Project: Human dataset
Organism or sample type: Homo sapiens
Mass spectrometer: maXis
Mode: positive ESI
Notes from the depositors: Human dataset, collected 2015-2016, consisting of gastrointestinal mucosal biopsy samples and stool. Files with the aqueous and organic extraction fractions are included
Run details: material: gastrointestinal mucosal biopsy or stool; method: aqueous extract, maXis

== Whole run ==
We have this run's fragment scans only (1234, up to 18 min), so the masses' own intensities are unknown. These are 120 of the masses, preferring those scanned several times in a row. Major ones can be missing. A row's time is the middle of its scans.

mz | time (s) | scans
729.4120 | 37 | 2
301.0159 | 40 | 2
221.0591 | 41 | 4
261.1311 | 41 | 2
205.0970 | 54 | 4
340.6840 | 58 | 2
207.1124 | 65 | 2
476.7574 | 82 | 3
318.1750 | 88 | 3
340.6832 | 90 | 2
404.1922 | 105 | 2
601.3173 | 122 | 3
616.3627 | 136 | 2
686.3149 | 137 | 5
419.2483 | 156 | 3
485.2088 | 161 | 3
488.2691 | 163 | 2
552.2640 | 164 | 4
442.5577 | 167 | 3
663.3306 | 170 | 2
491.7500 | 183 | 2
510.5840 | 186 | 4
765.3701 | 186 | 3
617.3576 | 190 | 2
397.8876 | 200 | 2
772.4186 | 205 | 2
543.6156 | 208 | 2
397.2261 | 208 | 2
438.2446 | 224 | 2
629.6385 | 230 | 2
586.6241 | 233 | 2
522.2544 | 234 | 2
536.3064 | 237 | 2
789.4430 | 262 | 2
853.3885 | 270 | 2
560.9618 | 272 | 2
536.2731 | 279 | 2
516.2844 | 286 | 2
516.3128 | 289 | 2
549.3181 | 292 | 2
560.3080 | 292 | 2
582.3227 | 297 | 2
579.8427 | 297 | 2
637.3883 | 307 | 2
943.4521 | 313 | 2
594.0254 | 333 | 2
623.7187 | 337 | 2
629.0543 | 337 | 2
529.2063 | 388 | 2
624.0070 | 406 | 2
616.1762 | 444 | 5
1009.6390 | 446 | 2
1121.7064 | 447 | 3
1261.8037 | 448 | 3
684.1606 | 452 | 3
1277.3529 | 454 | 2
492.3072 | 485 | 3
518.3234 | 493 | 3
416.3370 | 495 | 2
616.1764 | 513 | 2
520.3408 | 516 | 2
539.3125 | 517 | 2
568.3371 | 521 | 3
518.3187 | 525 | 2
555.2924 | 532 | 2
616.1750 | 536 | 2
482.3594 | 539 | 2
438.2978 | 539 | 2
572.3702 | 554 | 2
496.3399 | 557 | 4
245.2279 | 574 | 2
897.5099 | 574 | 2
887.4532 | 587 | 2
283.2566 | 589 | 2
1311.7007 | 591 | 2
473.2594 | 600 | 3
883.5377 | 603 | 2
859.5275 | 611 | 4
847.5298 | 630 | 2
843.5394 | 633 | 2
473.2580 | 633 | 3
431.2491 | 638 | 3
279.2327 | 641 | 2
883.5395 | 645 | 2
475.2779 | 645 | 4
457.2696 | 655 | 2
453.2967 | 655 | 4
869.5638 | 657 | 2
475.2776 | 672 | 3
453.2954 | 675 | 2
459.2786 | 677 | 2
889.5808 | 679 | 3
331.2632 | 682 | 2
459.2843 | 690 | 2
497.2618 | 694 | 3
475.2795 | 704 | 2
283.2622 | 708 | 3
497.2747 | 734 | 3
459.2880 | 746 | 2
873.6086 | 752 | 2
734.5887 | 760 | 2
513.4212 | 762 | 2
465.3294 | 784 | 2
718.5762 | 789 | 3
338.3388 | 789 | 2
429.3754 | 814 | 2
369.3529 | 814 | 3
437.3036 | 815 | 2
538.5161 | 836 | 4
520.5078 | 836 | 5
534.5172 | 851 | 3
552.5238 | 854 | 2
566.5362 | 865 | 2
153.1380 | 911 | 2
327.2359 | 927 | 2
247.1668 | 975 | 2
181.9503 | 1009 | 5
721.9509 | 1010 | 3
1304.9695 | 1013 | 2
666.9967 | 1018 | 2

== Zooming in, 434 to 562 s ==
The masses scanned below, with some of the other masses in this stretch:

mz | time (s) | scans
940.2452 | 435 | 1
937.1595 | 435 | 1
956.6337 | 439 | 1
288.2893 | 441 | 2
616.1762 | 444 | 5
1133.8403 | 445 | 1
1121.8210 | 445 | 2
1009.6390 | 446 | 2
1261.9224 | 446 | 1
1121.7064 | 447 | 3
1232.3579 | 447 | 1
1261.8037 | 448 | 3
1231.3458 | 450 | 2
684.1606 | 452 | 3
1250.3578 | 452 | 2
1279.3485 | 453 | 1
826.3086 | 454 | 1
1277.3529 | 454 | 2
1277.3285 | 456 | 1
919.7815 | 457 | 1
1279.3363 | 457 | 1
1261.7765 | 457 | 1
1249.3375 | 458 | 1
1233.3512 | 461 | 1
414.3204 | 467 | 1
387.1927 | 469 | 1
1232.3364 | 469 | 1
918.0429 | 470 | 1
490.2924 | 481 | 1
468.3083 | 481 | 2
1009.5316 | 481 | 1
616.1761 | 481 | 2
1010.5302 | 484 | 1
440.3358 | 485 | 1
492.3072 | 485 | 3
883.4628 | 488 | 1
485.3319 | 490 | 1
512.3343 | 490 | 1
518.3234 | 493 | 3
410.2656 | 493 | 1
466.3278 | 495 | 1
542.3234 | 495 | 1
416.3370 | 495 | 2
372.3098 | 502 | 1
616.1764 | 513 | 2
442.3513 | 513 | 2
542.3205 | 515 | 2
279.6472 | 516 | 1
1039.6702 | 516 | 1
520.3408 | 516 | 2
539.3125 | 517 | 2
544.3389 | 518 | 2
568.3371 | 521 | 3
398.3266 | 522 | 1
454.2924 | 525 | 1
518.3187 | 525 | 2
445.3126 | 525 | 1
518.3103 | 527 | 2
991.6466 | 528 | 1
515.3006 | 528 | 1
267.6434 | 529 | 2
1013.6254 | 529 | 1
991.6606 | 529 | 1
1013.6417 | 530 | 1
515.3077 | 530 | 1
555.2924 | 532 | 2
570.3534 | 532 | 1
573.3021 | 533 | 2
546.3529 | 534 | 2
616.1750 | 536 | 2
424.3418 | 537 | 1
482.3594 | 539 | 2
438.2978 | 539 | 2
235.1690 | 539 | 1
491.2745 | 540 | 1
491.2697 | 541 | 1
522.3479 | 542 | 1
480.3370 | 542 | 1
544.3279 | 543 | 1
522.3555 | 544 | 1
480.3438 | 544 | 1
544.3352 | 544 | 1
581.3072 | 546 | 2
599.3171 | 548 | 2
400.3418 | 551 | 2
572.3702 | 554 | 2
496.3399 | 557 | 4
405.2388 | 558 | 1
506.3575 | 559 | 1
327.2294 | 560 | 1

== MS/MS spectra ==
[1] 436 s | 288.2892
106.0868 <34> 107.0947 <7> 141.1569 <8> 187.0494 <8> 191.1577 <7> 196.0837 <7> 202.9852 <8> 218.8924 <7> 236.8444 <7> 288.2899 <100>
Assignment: Ion formula C17H38NO2+; adduct and structure open.

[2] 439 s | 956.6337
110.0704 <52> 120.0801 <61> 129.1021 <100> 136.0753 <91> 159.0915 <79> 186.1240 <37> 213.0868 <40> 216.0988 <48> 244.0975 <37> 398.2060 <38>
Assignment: By mass alone: 129.1021 C6H13N2O+, 120.0801 C8H10N+, 110.0704 C5H8N3+.

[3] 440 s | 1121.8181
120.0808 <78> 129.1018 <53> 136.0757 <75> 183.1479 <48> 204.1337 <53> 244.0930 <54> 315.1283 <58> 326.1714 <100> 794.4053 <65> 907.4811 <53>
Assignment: By mass alone: 136.0757 C8H10NO+, 120.0808 C8H10N+.

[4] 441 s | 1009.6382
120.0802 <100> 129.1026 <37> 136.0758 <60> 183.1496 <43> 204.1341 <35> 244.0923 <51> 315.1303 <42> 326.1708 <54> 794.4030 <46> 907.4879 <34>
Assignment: By mass alone: 136.0758 C8H10NO+, 129.1026 C6H13N2O+, 120.0802 C8H10N+.

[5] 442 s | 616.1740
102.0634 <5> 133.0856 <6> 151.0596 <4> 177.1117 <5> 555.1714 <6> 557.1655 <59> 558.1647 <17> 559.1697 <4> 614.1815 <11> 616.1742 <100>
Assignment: Formula candidates: C30H29F3N3O6S+ 0.26.

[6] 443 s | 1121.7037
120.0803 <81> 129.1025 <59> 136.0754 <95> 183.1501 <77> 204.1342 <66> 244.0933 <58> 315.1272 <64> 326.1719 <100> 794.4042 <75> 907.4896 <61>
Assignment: By mass alone: 129.1025 C6H13N2O+, 120.0803 C8H10N+.

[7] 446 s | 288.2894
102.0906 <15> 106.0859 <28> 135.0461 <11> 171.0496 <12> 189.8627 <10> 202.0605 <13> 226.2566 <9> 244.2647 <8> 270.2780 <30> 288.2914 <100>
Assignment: Formula candidates: C17H38NO2+ 0.24. Precursor loses H2O to 270.2780. By mass alone: 106.0859 C4H12NO2+.

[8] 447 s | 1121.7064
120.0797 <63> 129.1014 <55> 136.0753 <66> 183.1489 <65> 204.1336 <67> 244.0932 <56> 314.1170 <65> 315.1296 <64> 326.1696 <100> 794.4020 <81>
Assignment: By mass alone: 120.0797 C8H10N+.

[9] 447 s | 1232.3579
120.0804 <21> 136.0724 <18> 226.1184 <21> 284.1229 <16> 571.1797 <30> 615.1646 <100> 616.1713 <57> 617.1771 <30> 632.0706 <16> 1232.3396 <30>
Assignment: By mass alone: 120.0804 C8H10N+.

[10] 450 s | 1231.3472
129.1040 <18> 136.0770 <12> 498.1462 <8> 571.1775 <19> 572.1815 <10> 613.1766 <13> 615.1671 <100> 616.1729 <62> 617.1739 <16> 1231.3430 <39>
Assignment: Not annotated.

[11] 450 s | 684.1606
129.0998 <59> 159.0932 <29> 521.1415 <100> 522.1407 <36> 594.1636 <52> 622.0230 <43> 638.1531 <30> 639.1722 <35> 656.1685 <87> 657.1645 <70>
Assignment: Precursor loses CH2O2 to 638.1531.

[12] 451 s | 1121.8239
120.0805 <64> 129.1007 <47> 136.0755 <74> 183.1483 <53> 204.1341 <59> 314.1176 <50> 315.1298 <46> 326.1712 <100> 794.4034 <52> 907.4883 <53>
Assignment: By mass alone: 136.0755 C8H10NO+, 120.0805 C8H10N+.

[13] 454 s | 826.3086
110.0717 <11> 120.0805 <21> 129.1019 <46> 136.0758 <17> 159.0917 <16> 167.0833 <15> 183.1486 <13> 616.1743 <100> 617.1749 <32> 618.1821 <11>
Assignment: By mass alone: 136.0758 C8H10NO+, 120.0805 C8H10N+.

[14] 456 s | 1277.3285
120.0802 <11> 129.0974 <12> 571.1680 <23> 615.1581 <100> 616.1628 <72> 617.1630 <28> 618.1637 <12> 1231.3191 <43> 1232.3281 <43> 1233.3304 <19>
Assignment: Precursor loses CH2O2 to 1231.3191. By mass alone: 120.0802 C8H10N+.

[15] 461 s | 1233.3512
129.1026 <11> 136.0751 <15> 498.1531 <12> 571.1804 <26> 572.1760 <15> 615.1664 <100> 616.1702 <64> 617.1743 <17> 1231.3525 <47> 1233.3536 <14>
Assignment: By mass alone: 129.1026 C6H13N2O+.

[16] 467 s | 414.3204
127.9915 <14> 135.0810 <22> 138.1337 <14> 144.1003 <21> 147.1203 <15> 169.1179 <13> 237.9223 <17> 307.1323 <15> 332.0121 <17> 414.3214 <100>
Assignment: Best ion formula, uncertain: C23H44NO5+. Some main peaks are unassigned, so the spectrum may be mixed.

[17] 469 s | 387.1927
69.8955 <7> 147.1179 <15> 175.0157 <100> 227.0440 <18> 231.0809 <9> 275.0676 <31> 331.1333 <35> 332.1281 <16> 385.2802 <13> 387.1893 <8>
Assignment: Best ion formula, uncertain: C21H27N2O5+. A better scan would help confirm this. Some main peaks are unassigned, so the spectrum may be mixed.

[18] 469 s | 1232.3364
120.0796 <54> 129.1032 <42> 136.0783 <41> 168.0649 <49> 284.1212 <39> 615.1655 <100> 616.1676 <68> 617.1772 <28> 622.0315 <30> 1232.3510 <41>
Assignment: By mass alone: 120.0796 C8H10N+.

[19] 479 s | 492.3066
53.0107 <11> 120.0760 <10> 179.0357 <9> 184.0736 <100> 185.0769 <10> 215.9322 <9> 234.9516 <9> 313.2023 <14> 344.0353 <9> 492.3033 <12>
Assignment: Best ion formula, uncertain: C24H47NO7P+.
Annotated peaks:
- 184.0736 C5H15NO4P+
- 492.3033 C24H47NO7P+ precursor

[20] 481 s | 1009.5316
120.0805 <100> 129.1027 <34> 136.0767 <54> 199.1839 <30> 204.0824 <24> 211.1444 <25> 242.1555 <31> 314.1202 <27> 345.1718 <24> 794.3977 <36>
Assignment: By mass alone: 129.1027 C6H13N2O+, 120.0805 C8H10N+.

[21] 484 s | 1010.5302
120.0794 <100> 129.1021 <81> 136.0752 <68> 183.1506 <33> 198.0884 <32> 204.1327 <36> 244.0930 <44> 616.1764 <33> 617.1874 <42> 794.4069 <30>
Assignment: By mass alone: 129.1021 C6H13N2O+.

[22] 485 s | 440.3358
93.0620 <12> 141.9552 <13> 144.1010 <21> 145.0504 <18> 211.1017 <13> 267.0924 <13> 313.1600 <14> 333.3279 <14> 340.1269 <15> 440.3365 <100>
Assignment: Best ion formula, uncertain: C25H46NO5+. A better scan would help confirm this. Some main peaks are unassigned, so the spectrum may be mixed.

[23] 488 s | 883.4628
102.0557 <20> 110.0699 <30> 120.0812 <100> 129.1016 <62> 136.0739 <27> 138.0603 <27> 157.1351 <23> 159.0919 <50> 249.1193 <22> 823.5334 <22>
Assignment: By mass alone: 120.0812 C8H10N+, 102.0557 C4H8NO2+.

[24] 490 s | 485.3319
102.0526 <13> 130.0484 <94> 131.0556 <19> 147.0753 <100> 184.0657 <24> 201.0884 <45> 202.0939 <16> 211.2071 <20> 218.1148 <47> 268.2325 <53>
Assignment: By mass alone: 147.0753 C5H11N2O3+.

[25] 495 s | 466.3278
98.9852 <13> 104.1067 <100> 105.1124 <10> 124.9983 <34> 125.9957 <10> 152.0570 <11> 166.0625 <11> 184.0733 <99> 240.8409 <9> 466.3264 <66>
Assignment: Probably LPC O-15:1, C23H48NO6P, as [M+H]+.
Annotated peaks:
- 104.1067 C5H14NO+
- 125.9957 CH5NO4P+
- 166.0625 C5H13NO3P+
- 184.0733 C5H15NO4P+
- 466.3264 C23H49NO6P+ precursor

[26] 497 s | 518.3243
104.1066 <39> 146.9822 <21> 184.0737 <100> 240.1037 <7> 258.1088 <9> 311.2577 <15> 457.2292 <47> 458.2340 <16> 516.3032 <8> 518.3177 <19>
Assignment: Likely formula C26H48NO7P ([M+H]+, ion C26H49NO7P+).
Annotated peaks:
- 104.1066 C5H14NO+
- 184.0737 C5H15NO4P+
- 258.1088 C8H21NO6P+
- 311.2577 C19H35O3+
- 518.3177 C26H49NO7P+ precursor

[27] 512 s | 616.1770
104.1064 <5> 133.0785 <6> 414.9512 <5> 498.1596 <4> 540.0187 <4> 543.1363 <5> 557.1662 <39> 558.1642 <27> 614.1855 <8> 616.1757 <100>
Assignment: By mass alone: 104.1064 C5H14NO+.

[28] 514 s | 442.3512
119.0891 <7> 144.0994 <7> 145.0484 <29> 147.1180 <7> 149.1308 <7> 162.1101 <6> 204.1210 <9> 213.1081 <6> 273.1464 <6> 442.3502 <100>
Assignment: Unassigned.

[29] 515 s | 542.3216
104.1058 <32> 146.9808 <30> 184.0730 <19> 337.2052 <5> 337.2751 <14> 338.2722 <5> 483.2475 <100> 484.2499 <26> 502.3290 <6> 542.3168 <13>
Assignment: Likely formula C26H50NO7P ([M+Na]+, ion C26H50NNaO7P+). Likely class: Glycerophospholipids.
Annotated peaks:
- 104.1058 C5H14NO+
- 146.9808 C2H5NaO4P+
- 483.2475 C23H41NaO7P+ (loss of C3H9N)
- 502.3290 C26H49NO6P+ (loss of HNaO)
- 542.3168 C26H50NNaO7P+ precursor

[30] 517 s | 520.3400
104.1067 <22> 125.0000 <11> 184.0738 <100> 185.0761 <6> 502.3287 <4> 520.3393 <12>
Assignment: Appears at about the same time as scan 29, and together they fit one molecule, C26H50NO7P, as [M+Na]+ there and [M+H]+ here. LPC 18:2, C26H50NO7P, [M+H]+; lysophosphatidylcholine by its class-specific fragments.
Annotated peaks:
- 104.1067 C5H14NO+
- 125.0000 C2H6O4P+
- 184.0738 C5H15NO4P+
- 502.3287 C26H49NO6P+ (loss of H2O)
- 520.3393 C26H51NO7P+ precursor

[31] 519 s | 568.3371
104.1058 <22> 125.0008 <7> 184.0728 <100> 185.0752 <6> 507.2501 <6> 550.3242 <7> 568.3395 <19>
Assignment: Probably LPC 22:6, C30H50NO7P, as [M+H]+.
Annotated peaks:
- 104.1058 C5H14NO+
- 184.0728 C5H15NO4P+
- 550.3242 C30H49NO6P+ (loss of H2O)
- 568.3395 C30H51NO7P+ precursor

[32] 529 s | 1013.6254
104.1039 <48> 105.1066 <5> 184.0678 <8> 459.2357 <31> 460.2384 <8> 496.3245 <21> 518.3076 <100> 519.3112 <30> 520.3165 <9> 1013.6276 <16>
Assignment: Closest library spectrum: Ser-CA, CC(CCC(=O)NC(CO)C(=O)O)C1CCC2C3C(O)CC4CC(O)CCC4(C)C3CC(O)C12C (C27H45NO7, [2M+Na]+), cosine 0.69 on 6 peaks; too weak to name it.

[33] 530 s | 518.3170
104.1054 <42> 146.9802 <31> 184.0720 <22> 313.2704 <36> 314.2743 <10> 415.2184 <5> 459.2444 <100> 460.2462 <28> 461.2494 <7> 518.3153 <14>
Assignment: [M+Na]+ of LPC 16:0, C24H50NO7P.

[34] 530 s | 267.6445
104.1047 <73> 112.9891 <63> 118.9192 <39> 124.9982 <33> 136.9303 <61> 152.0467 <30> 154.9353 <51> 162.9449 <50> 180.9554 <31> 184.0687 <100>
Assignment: Reads as inorganic or metal-containing ion. A better scan would help confirm this.

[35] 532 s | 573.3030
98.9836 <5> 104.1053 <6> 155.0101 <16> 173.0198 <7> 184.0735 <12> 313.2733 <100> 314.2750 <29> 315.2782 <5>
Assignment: [M+H]+ of LPI 16:0, C25H49O12P.
Annotated peaks:
- 98.9836 H4O4P+
- 155.0101 C3H8O5P+
- 173.0198 C3H10O6P+
- 313.2733 C19H37O3+

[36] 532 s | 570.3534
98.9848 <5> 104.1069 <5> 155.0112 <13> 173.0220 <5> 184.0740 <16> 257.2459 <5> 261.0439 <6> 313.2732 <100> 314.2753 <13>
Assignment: Best ion formula, uncertain: C30H53NO7P+. A better scan would help confirm this.
Annotated peaks:
- 98.9848 H4O4P+
- 104.1069 C5H14NO+
- 257.2459 C16H33O2+
- 313.2732 C19H37O3+

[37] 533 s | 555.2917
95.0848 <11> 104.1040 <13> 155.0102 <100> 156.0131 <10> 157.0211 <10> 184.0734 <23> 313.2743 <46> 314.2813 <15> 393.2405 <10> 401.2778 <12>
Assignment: Elutes with scan 35, and together they fit one molecule, C25H49O12P, as [M+H]+ there and [M+H-H2O]+ here. A weak lead: LPI 16:0, C25H49O12P, [M+H-H2O]+. Another ion of the same compound would help confirm this.
Annotated peaks:
- 95.0848 C7H11+
- 155.0102 C3H8O5P+
- 313.2743 C19H37O3+
- 393.2405 C19H38O6P+
- 401.2778 C22H42O4P+

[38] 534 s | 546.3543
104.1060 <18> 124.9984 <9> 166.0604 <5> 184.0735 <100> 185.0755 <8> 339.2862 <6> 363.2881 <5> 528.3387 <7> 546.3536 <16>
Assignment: A weak lead: LPC 20:3, C28H52NO7P, [M+H]+.
Annotated peaks:
- 104.1060 C5H14NO+
- 124.9984 C2H6O4P+
- 184.0735 C5H15NO4P+
- 339.2862 C21H39O3+
- 363.2881 C23H39O3+
- 546.3536 C28H53NO7P+ precursor

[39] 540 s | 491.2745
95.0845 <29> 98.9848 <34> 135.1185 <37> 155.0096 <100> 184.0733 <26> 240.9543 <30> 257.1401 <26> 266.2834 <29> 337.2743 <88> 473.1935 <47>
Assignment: A weak lead: LPG 18:2, C24H45O9P, [M+H-H2O]+. Some main peaks are unassigned, so the spectrum may be mixed.

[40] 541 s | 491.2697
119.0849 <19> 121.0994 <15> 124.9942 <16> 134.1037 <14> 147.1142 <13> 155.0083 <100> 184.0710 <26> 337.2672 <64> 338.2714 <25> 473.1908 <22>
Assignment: By mass alone: 119.0849 C9H11+.

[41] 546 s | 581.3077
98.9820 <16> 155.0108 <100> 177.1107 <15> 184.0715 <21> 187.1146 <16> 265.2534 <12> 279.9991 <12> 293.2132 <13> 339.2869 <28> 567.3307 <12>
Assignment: A weak lead: LPI 18:1, C27H51O12P, [M+H-H2O]+.
Annotated peaks:
- 155.0108 C3H8O5P+
- 177.1107 C8H17O4+
- 265.2534 C18H33O+
- 339.2869 C21H39O3+

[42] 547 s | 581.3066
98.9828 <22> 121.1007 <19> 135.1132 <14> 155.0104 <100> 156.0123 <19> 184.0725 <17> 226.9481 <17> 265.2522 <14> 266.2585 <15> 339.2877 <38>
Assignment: A weak lead: LPI 18:1, C27H51O12P, [M+H-H2O]+. Another ion of the same compound would help confirm this.
Annotated peaks:
- 98.9828 H4O4P+
- 121.1007 C9H13+
- 155.0104 C3H8O5P+
- 265.2522 C18H33O+
- 339.2877 C21H39O3+

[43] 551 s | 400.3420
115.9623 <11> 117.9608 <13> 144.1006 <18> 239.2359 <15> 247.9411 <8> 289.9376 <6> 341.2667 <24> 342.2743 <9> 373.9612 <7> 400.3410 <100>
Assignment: Ion formula C23H46NO4+; adduct and structure open.

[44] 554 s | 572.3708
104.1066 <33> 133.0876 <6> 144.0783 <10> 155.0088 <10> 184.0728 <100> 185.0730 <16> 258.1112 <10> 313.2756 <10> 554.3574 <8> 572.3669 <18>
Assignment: Probably LPC 22:4, C30H54NO7P, as [M+H]+.
Annotated peaks:
- 104.1066 C5H14NO+
- 184.0728 C5H15NO4P+
- 258.1112 C15H16NO3+
- 313.2756 C22H35N+•
- 554.3574 C30H53NO6P+ (loss of H2O)
- 572.3669 C30H55NO7P+ precursor

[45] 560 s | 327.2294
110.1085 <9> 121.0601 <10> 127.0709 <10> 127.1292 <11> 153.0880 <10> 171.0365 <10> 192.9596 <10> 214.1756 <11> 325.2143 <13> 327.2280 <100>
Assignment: Best ion formula, uncertain: C20H32NaO2+.

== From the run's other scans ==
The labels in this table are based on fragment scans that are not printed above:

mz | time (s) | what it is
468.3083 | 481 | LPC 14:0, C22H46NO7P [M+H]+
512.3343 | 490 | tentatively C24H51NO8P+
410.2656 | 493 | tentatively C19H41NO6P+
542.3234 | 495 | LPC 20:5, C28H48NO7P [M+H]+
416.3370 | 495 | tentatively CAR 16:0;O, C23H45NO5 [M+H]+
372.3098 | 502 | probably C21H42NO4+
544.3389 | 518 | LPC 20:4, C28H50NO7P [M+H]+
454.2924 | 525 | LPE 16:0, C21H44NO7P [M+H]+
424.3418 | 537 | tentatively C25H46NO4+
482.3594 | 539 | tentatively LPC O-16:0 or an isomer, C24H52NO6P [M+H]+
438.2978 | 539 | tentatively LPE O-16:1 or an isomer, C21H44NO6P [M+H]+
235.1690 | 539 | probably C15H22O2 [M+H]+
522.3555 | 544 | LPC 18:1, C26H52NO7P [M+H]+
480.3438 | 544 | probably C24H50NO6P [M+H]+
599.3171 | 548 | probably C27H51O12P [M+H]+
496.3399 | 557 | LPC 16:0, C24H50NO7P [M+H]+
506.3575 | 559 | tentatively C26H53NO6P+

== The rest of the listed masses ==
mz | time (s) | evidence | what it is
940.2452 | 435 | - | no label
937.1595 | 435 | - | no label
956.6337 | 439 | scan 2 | no label
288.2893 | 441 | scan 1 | probably C17H38NO2+
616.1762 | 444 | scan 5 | no label
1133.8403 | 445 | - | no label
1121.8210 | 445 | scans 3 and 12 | no label
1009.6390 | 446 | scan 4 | no label
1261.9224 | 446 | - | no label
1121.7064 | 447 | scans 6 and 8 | no label
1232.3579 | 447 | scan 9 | no label
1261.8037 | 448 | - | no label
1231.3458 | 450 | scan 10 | no label
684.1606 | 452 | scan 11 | no label
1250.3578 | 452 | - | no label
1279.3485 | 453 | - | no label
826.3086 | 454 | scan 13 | no label
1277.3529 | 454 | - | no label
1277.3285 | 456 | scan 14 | no label
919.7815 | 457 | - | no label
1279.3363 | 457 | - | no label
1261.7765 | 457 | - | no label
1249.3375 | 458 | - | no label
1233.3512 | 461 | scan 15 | no label
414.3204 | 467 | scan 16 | tentatively C23H44NO5+ (the spectrum may be mixed)
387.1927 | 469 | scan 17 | tentatively C21H27N2O5+ (the spectrum may be mixed)
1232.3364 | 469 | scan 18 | no label
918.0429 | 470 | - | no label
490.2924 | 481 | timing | probably [M+Na]+ of the molecule that gives 468.3083 (LPC 14:0)
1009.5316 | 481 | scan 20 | no label
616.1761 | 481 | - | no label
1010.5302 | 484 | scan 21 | no label
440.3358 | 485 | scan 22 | tentatively C25H46NO5+ (the spectrum may be mixed)
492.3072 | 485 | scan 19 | tentatively C24H47NO7P+
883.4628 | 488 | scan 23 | no label
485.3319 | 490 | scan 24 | no label
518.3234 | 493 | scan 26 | probably C26H48NO7P [M+H]+
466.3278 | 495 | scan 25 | likely LPC O-15:1, C23H48NO6P [M+H]+
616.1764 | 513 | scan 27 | no label
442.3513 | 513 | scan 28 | no label
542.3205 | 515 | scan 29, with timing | probably [M+Na]+ of the molecule that gives 520.3408 (LPC 18:2)
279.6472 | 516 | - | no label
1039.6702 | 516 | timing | probably [2M+H]+ of the molecule that gives 520.3408 (LPC 18:2)
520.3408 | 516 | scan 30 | LPC 18:2, C26H50NO7P [M+H]+
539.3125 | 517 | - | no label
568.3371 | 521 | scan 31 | likely LPC 22:6, C30H50NO7P [M+H]+
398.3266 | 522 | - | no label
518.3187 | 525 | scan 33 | likely LPC 16:0, C24H50NO7P [M+Na]+
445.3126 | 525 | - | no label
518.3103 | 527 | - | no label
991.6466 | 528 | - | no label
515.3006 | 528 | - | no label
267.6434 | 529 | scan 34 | probably an inorganic or metal-containing ion
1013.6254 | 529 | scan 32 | no label
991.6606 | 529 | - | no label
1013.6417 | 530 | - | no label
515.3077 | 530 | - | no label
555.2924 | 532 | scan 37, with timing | probably [M+H-H2O]+ of the molecule that gives 573.3021 (LPI 16:0)
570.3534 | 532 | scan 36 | tentatively C30H53NO7P+
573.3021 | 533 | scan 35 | LPI 16:0, C25H49O12P [M+H]+
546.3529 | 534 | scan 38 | tentatively LPC 20:3, C28H52NO7P [M+H]+
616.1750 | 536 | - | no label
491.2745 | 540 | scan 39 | tentatively LPG 18:2, C24H45O9P [M+H-H2O]+ (the spectrum may be mixed)
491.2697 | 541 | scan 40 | no label
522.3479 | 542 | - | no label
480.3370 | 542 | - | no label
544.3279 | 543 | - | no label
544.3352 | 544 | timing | probably [M+Na]+ of the molecule that gives 522.3555 (LPC 18:1)
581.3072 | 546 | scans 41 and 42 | tentatively LPI 18:1, C27H51O12P [M+H-H2O]+
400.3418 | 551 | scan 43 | probably C23H46NO4+
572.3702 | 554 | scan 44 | likely LPC 22:4, C30H54NO7P [M+H]+
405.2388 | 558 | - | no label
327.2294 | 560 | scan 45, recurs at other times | tentatively C20H32NaO2+ (perhaps background, or a peak's tail)

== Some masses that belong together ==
- At 481 s, 2 masses probably come from one molecule, LPC 14:0 (C22H46NO7P): 468.3083 [M+H]+ and 490.2924 [M+Na]+.
- At 516 s, 3 masses probably come from one molecule, LPC 18:2 (C26H50NO7P): 520.3408 [M+H]+, 542.3205 [M+Na]+ and 1039.6702 [2M+H]+.
- At 533 s, 2 masses probably come from one molecule, LPI 16:0 (C25H49O12P): 573.3021 [M+H]+ and 555.2924 [M+H-H2O]+.
- At 544 s, 2 masses probably come from one molecule, LPC 18:1 (C26H52NO7P): 522.3555 [M+H]+ and 544.3352 [M+Na]+.